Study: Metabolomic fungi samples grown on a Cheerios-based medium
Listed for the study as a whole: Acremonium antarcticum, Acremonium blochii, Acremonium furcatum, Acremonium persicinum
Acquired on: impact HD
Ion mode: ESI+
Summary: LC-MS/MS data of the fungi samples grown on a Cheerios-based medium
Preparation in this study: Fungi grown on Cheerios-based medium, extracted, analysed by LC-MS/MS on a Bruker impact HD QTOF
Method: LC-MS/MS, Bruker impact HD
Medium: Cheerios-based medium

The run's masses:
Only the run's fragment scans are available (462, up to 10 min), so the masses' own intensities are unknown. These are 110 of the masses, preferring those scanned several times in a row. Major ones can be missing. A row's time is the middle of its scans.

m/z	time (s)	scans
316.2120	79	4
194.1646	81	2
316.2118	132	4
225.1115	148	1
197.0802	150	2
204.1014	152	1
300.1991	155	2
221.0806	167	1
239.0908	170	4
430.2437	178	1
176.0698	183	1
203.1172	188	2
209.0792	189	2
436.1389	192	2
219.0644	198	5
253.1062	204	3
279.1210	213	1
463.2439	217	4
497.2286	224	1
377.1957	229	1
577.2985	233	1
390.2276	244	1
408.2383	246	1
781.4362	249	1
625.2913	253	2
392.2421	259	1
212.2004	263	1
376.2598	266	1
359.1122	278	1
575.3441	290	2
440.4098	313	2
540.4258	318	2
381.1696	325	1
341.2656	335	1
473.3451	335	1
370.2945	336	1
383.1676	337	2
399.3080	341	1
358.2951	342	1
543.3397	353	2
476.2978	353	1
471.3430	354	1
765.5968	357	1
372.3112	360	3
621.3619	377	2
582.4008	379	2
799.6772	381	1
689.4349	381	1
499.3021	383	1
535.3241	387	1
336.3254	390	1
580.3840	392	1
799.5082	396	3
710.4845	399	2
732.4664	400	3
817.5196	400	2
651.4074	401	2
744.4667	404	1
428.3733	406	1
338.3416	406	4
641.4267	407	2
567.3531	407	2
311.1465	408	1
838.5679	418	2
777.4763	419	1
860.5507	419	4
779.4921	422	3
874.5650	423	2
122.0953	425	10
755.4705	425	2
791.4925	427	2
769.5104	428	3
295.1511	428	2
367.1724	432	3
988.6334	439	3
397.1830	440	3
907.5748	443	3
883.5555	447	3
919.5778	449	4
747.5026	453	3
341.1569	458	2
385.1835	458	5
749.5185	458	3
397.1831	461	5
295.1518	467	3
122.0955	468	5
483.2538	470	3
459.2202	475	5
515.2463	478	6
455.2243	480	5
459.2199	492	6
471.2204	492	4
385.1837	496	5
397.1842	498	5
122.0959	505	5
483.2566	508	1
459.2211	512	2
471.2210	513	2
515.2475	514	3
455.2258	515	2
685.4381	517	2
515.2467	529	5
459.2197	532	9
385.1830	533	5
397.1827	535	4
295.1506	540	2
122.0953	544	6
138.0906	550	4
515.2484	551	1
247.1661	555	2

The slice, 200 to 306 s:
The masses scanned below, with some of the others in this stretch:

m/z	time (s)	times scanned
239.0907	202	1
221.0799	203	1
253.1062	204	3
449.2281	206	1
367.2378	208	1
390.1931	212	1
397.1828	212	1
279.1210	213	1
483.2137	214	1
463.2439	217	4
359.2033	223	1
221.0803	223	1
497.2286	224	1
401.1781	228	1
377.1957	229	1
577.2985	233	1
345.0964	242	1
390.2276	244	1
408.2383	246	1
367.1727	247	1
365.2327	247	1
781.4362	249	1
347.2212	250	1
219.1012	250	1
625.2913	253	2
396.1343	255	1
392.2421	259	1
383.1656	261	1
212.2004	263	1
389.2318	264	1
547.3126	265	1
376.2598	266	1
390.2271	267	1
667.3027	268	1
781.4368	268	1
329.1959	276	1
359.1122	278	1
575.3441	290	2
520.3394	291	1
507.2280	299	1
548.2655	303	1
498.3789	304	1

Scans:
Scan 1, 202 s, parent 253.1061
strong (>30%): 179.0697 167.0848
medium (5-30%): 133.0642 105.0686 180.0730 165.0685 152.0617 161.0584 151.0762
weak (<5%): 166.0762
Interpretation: Likely formula C13H16O5 ([M+H]+, ion C13H17O5+). (p = 0.89).
Annotated peaks:
105.0686 C8H9+ (loss of C5H8O5)
133.0642 C9H9O+ (loss of C4H8O4)
161.0584 C10H9O2+ (loss of C3H8O3)
179.0697 C10H11O3+ (loss of C3H6O2)

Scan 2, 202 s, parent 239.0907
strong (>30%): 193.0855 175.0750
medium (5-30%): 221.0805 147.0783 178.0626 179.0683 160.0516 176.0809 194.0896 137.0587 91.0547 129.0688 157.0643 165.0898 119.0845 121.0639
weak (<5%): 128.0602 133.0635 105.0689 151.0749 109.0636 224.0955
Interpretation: Likely formula C12H14O5 ([M+H]+, ion C12H15O5+). (p = 0.94).
Annotated peaks:
91.0547 C7H7+ (loss of C5H8O5)
105.0689 C8H9+ (loss of C4H6O5)
109.0636 C7H9O+ (loss of C5H6O4)
119.0845 C9H11+ (loss of C3H4O5)
121.0639 C8H9O+ (loss of C4H6O4)
129.0688 C10H9+ (loss of C2H6O5)
133.0635 C9H9O+ (loss of C3H6O4)
151.0749 C9H11O2+ (loss of C3H4O3)
157.0643 C11H9O+
160.0516 C10H8O2+•
165.0898 C10H13O2+ (loss of C2H2O3)
175.0750 C11H11O2+ (loss of CH2O2 + H2O)
179.0683 C10H11O3+ (loss of C2H4O2)
193.0855 C11H13O3+ (loss of CH2O2)
221.0805 C12H13O4+ (loss of H2O)

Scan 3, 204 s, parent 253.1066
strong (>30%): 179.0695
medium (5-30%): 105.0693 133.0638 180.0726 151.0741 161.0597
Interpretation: Likely formula C13H16O5 ([M+H]+, ion C13H17O5+). (p = 0.91).
Annotated peaks:
105.0693 C8H9+ (loss of C5H8O5)
133.0638 C9H9O+ (loss of C4H8O4)
151.0741 C9H11O2+ (loss of C4H6O3)
161.0597 C10H9O2+ (loss of C3H8O3)
179.0695 C10H11O3+ (loss of C3H6O2)

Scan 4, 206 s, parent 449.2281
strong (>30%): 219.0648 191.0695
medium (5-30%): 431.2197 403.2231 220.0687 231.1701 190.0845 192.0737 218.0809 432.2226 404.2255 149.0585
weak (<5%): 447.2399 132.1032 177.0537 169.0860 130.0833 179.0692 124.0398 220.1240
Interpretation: Tentative composition C23H33N2O7+. (p = 0.54).
Annotated peaks:
149.0585 C9H9O2+
190.0845 C11H12NO2+
191.0695 C11H11O3+
218.0809 C12H12NO3+
219.0648 C12H11O4+
231.1701 C11H23N2O3+

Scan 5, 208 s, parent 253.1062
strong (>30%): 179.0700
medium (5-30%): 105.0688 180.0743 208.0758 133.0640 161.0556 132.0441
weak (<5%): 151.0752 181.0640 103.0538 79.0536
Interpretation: Likely formula C13H16O5 ([M+H]+, ion C13H17O5+). (p = 0.88).
Annotated peaks:
105.0688 C8H9+ (loss of C5H8O5)
133.0640 C9H9O+ (loss of C4H8O4)
151.0752 C9H11O2+ (loss of C4H6O3)
179.0700 C10H11O3+ (loss of C3H6O2)

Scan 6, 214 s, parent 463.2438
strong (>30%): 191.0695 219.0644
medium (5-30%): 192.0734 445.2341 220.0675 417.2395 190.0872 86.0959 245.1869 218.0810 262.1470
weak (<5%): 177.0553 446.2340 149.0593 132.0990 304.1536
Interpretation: Tentative composition C24H35N2O7+. This ion alone may not settle the call. (p = 0.63).
Annotated peaks:
86.0959 C5H12N+
191.0695 C11H11O3+
218.0810 C12H12NO3+
219.0644 C12H11O4+

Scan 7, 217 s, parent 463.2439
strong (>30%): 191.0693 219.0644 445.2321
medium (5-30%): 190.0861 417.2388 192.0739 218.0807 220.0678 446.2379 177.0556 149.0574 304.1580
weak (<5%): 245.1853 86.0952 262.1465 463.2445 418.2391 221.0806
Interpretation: Tentative composition C24H35N2O7+. This ion alone may not settle the call. (p = 0.57).
Annotated peaks:
86.0952 C5H12N+
190.0861 C11H12NO2+
191.0693 C11H11O3+
218.0807 C12H12NO3+
219.0644 C12H11O4+
245.1853 C12H25N2O3+
445.2321 C24H33N2O6+ (loss of H2O)
463.2445 C24H35N2O7+ precursor

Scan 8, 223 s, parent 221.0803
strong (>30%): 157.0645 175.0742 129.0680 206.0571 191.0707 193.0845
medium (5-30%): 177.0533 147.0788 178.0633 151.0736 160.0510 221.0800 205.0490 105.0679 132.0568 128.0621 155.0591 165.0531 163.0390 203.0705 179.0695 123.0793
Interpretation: Likely formula C12H12O4 ([M+H]+, ion C12H13O4+). (p = 0.93).
Annotated peaks:
123.0793 C8H11O+ (loss of C4H2O3)
128.0621 C10H8+•
132.0568 C9H8O+•
147.0788 C10H11O+ (loss of C2H2O3)
151.0736 C9H11O2+ (loss of C3H2O2)
157.0645 C11H9O+ (loss of CH2O2 + H2O)
160.0510 C10H8O2+•
163.0390 C9H7O3+ (loss of C3H6O)
165.0531 C9H9O3+ (loss of C3H4O)
175.0742 C11H11O2+ (loss of CH2O2)
177.0533 C10H9O3+ (loss of C2H4O)
193.0845 C11H13O3+ (loss of CO)
205.0490 C11H9O4+ (loss of CH4)
206.0571 C11H10O4+•
221.0800 C12H13O4+ precursor

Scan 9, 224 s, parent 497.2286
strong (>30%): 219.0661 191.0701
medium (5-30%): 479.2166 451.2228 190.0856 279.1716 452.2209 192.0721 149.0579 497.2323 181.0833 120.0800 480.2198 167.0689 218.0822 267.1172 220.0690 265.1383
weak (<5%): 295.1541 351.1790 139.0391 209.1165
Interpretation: Mass differences fit H2O to 479.2166. By mass alone: 120.0800 C8H10N+.

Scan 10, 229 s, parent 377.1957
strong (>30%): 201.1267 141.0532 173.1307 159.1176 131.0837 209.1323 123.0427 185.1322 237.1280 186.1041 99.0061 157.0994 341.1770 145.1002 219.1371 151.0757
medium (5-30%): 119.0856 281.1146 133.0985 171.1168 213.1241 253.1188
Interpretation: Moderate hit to 8-hydroxy-2,7,7,11,15-pentamethyl-5,12,16-trioxapentacyclo[9.8.0.0,.0,.0,]nonadec-13(18)-ene-3,17-dione, CC1CC2=C(CC3C(C)(CCC4(O)C(C)(C)C5OC5C(=O)C34C)O2)C(=O)O1; C21H28O6 as [M+H]+. The formula is firmer than the structure.
Annotated peaks:
99.0061 C4H3O3+
119.0856 C9H11+
141.0532 C7H9O3+
157.0994 C12H13+
171.1168 C13H15+
173.1307 C13H17+
185.1322 C14H17+ (loss of C7H12O6)
201.1267 C14H17O+ (loss of C7H12O5)
209.1323 C16H17+ (loss of C5H12O6)
219.1371 C14H19O2+ (loss of C7H10O4)
281.1146 C18H17O3+

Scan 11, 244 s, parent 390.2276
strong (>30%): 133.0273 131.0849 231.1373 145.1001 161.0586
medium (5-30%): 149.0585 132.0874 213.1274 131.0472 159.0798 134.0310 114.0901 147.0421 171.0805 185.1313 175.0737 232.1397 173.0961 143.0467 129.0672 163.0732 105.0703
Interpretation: The ion is C22H32NO5+. (p = 1.00). Class: Naphthofurans.
Annotated peaks:
114.0901 C6H12NO+
131.0849 C10H11+
133.0273 C8H5O2+
145.1001 C11H13+
149.0585 C9H9O2+
159.0798 C11H11O+
161.0586 C10H9O2+
175.0737 C11H11O2+
185.1313 C14H17+
231.1373 C15H19O2+ (loss of C7H13NO3)

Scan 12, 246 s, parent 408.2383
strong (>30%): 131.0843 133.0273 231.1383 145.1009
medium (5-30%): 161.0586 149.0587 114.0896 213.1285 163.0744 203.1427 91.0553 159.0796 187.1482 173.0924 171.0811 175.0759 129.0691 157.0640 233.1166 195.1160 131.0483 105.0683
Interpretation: The ion is C22H34NO6+. (p = 1.00). Class: Naphthofurans.
Annotated peaks:
129.0691 C10H9+
131.0483 C9H7O+
131.0843 C10H11+
133.0273 C8H5O2+
145.1009 C11H13+
149.0587 C9H9O2+
157.0640 C11H9O+
159.0796 C11H11O+
161.0586 C10H9O2+
163.0744 C10H11O2+
195.1160 C15H15+
203.1427 C14H19O+
233.1166 C14H17O3+ (loss of C8H17NO3)

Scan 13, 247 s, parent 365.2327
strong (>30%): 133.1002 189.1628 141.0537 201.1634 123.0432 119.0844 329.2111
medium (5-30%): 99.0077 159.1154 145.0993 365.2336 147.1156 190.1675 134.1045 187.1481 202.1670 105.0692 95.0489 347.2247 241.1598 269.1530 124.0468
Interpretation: Likely formula C21H32O5 ([M+H]+, ion C21H33O5+). (p = 0.98). Class: Naphthopyrans.
Annotated peaks:
95.0489 C6H7O+
99.0077 C4H3O3+
105.0692 C8H9+
119.0844 C9H11+
133.1002 C10H13+
141.0537 C7H9O3+
147.1156 C11H15+
159.1154 C12H15+
189.1628 C14H21+ (loss of C7H12O5)
201.1634 C15H21+ (loss of C6H12O5)
269.1530 C18H21O2+
365.2336 C21H33O5+ precursor
Possible structures for C21H32O5 [M+H]+ (probability):
Talarolutin B, CC1CC(=O)C2=C(O1)OC1(C)CCC3C(C)(C)C(O)CC(O)C3(C)C1C2: 31%
CC1CC(=O)C2=C(O1)OC1(C)C(O)CC3C(C)(C)C(O)CCC3(C)C1C2: 20%
none of these: 49%

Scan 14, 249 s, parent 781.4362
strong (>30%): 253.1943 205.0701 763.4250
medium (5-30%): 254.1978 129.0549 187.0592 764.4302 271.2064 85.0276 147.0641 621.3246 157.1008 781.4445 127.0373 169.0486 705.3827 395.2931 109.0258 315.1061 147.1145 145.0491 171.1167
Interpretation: Likely formula C41H64O14 ([M+H]+, ion C41H65O14+). (p = 0.94). Class: Steroids and steroid derivatives.
Annotated peaks:
85.0276 C4H5O2+
127.0373 C6H7O3+
145.0491 C6H9O4+
147.0641 C6H11O4+
157.1008 C12H13+
169.0486 C8H9O4+
171.1167 C13H15+
187.0592 C8H11O5+
205.0701 C8H13O6+
253.1943 C19H25+
315.1061 C14H19O8+
395.2931 C27H39O2+
621.3246 C33H49O11+ (loss of C8H16O3)
705.3827 C38H57O12+ (loss of C3H8O2)
763.4250 C41H63O13+ (loss of H2O)
764.4302 C41H64O13+•

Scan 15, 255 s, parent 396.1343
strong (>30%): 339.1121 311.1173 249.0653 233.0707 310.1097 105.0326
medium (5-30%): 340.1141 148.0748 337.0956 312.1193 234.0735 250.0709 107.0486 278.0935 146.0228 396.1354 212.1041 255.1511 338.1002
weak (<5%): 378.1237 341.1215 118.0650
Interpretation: Putatively 6'-methyl-3-phenylspiro[oxirane-2,7'-quinazolino[3,2-a][1,4]benzodiazepine]-5',13'-dione (C24H17N3O3, [M+H]+): CN1C(=O)c2ccccc2-n2c(nc3ccccc3c2=O)C12OC2c1ccccc1. Compound class: Organoheterocyclic compounds > Pyrimidodiazepines.
Annotated peaks:
105.0326 C7H5O+ benzoyl
107.0486 C7H7O+
118.0650 C8H8N+
148.0748 C9H10NO+
233.0707 C15H9N2O+ (loss of C9H9NO2)
249.0653 C15H9N2O2+ (loss of C9H9NO)
278.0935 C21H12N+ (loss of C3H6N2O3)
310.1097 C21H14N2O+•
311.1173 C21H15N2O+ (loss of C3H3NO2)
337.0956 C22H13N2O2+ (loss of C2H5NO)
339.1121 C22H15N2O2+ (loss of C2H3NO)
396.1354 C24H18N3O3+ precursor

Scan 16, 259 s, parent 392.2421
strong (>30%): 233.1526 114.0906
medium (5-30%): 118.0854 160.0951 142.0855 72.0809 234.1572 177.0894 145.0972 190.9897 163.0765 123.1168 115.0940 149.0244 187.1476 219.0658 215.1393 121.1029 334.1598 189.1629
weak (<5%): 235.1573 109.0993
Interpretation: Formula C22H33NO5, ion [M+H]+. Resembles Berkedrimane A (CC(=O)NC(C(=O)OC1CCC(C)(C)C2CC=C3C(=O)OCC3C12C)C(C)C) but not peak for peak; possibly an isomer. Could also be Purpuride (CC(=O)NC(C(=O)OC1CCC(C)(C)C2CCC3=C(COC3=O)C12C)C(C)C). Class: Organoheterocyclic compounds > Naphthofurans.
Annotated peaks:
72.0809 C4H10N+
114.0906 C6H12NO+
118.0854 C5H12NO2+
123.1168 C9H15+
142.0855 C7H12NO2+
160.0951 C7H14NO3+
177.0894 C11H13O2+
187.1476 C14H19+
189.1629 C14H21+
233.1526 C15H21O2+ (loss of C7H13NO3)

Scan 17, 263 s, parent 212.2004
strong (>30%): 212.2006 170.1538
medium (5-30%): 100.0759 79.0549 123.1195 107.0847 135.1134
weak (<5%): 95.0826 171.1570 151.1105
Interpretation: Likely formula C13H25NO ([M+H]+, ion C13H26NO+). (p = 0.95).
Annotated peaks:
100.0759 C5H10NO+ (loss of C8H16)
107.0847 C8H11+
170.1538 C10H20NO+ (loss of C3H6)
212.2006 C13H26NO+ precursor
Possible structures for C13H25NO [M+H]+ (probability):
N-Ethyl-4-menthane-3-carboxamide, CCNC(=O)C1CC(C)CCC1C(C)C: 48%
none of these: 52%

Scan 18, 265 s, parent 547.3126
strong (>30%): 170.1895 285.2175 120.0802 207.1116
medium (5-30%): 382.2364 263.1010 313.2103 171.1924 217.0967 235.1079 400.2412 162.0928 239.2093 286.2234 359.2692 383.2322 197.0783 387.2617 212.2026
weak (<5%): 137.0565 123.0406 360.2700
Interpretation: By mass alone: 170.1895 C11H24N+, 120.0802 C8H10N+.

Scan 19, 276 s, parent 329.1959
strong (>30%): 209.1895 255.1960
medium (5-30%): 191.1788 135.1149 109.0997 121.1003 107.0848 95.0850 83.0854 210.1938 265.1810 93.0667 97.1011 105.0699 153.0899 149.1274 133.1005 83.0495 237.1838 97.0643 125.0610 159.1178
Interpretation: CCCCCCCCCCC(C(=O)O)C1(C(=O)O)CCC(=O)O1 or a close isomer (C17H28O6, [M+H]+). (p = 0.90).
Annotated peaks:
83.0495 C5H7O+
83.0854 C6H11+
95.0850 C7H11+
97.0643 C6H9O+
97.1011 C7H13+
105.0699 C8H9+
107.0848 C8H11+
109.0997 C8H13+
121.1003 C9H13+
133.1005 C10H13+ (loss of C7H16O6)
153.0899 C9H13O2+ (loss of C8H16O4)
191.1788 C14H23+ (loss of C3H6O6)
209.1895 C14H25O+ (loss of C3H4O5)
237.1838 C15H25O2+ (loss of C2H4O4)

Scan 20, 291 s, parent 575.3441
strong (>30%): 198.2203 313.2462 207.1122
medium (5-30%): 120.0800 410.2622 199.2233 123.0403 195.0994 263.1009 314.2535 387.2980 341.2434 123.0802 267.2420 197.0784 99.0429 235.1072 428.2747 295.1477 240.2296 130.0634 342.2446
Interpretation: Likely formula C30H46N4O7 ([M+H]+, ion C30H47N4O7+). (p = 0.91). Class: Carboxylic acids and derivatives. This scan alone may not settle the call.
Annotated peaks:
99.0429 C5H7O2+
120.0800 C8H10N+
123.0802 C8H11O+
130.0634 C9H8N+
197.0784 C8H11N3O3+•
198.2203 C13H28N+
207.1122 C11H15N2O2+
235.1072 C12H15N2O3+
263.1009 C13H15N2O4+
267.2420 C16H31N2O+
313.2462 C17H33N2O3+
341.2434 C21H31N3O+•
387.2980 C24H39N2O2+ (loss of C6H8N2O5)
410.2622 C21H36N3O5+ (loss of C9H11NO2)

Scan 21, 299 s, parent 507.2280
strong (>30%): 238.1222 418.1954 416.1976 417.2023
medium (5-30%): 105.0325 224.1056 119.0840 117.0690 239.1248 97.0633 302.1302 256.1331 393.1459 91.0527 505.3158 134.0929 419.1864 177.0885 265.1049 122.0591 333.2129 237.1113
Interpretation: [M+H]+ of C32H30N2O4; best candidate, uncertain: Asperphenamate, O=C(NC(COC(=O)C(Cc1ccccc1)NC(=O)c1ccccc1)Cc1ccccc1)c1ccccc1. (p = 0.58). Class: Carboxylic acids and derivatives.
Annotated peaks:
91.0527 C7H7+
97.0633 C6H9O+
105.0325 C7H5O+
117.0690 C9H9+
119.0840 C9H11+
122.0591 C7H8NO+
224.1056 C15H14NO+
238.1222 C16H16NO+
393.1459 C27H21O3+ (loss of C5H10N2O)
416.1976 C30H26NO+ (loss of C2H5NO3)
Possible structures for C32H30N2O4 [M+H]+ (probability):
Asperphenamate, O=C(NC(COC(=O)C(Cc1ccccc1)NC(=O)c1ccccc1)Cc1ccccc1)c1ccccc1: 58%
Aurantiamide benzoate, O=C(NC(Cc1ccccc1)C(=O)NC(COC(=O)c1ccccc1)Cc1ccccc1)c1ccccc1: 8%
none of these: 34%

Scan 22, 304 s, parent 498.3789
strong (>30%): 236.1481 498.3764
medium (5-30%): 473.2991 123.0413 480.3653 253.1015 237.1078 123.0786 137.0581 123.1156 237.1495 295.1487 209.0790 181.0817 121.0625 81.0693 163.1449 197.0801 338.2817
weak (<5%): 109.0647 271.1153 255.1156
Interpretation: Tentative composition C28H52NO6+. (p = 0.82).
Annotated peaks:
81.0693 C6H9+
109.0647 C7H9O+
123.1156 C9H15+
197.0801 C10H13O4+
236.1481 C10H22NO5+
271.1153 C13H19O6+
480.3653 C28H50NO5+ (loss of H2O)
498.3764 C28H52NO6+ precursor

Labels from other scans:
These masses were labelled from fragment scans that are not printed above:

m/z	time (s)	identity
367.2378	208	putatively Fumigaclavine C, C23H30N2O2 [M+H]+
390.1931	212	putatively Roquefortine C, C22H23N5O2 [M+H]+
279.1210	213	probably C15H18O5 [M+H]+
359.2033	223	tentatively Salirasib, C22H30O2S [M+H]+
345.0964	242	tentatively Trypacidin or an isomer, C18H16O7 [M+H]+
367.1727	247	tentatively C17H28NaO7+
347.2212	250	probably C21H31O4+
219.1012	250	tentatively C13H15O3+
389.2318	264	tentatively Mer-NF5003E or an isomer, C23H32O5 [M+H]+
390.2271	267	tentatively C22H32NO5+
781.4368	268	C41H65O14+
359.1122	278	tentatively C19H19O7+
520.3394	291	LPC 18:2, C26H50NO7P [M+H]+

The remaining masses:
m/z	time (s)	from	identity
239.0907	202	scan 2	probably C12H14O5 [M+H]+
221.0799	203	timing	probably [M+H-H2O]+ of the molecule that gives 239.0907 (C12H14O5)
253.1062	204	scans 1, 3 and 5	probably C13H16O5 [M+H]+
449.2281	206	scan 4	tentatively C23H33N2O7+
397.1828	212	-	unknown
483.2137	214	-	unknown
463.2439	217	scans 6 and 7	tentatively C24H35N2O7+
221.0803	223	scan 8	probably C12H12O4 [M+H]+
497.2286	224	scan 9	unknown
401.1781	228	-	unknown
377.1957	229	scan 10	tentatively 8-hydroxy-2,7,7,11,15-pentamethyl-5,12,16-trioxapentacyclo[9.8.0.0,.0,.0,]nonadec-13(18)-ene-3,17-dione or an isomer, C21H28O6 [M+H]+
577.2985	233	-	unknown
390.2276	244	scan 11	C22H32NO5+
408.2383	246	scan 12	C22H34NO6+
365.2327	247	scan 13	probably C21H32O5 [M+H]+
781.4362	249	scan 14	probably C41H64O14 [M+H]+
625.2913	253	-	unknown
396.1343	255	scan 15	putatively 6'-methyl-3-phenylspiro[oxirane-2,7'-quinazolino[3,2-a][1,4]benzodiazepine]-5',13'-dione, C24H17N3O3 [M+H]+
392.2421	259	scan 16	tentatively Berkedrimane A or an isomer, C22H33NO5 [M+H]+
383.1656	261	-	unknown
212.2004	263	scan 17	probably C13H25NO [M+H]+
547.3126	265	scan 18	unknown
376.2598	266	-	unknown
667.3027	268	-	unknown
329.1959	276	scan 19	CCCCCCCCCCC(C(=O)O)C1(C(=O)O)CCC(=O)O1 or an isomer, C17H28O6 [M+H]+
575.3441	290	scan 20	probably C30H46N4O7 [M+H]+
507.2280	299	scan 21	tentatively Asperphenamate, C32H30N2O4 [M+H]+
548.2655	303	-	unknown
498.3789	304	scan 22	tentatively C28H52NO6+

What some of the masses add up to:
- At 202 s, 2 masses probably come from one molecule, C12H14O5: 239.0907 [M+H]+ and 221.0799 [M+H-H2O]+.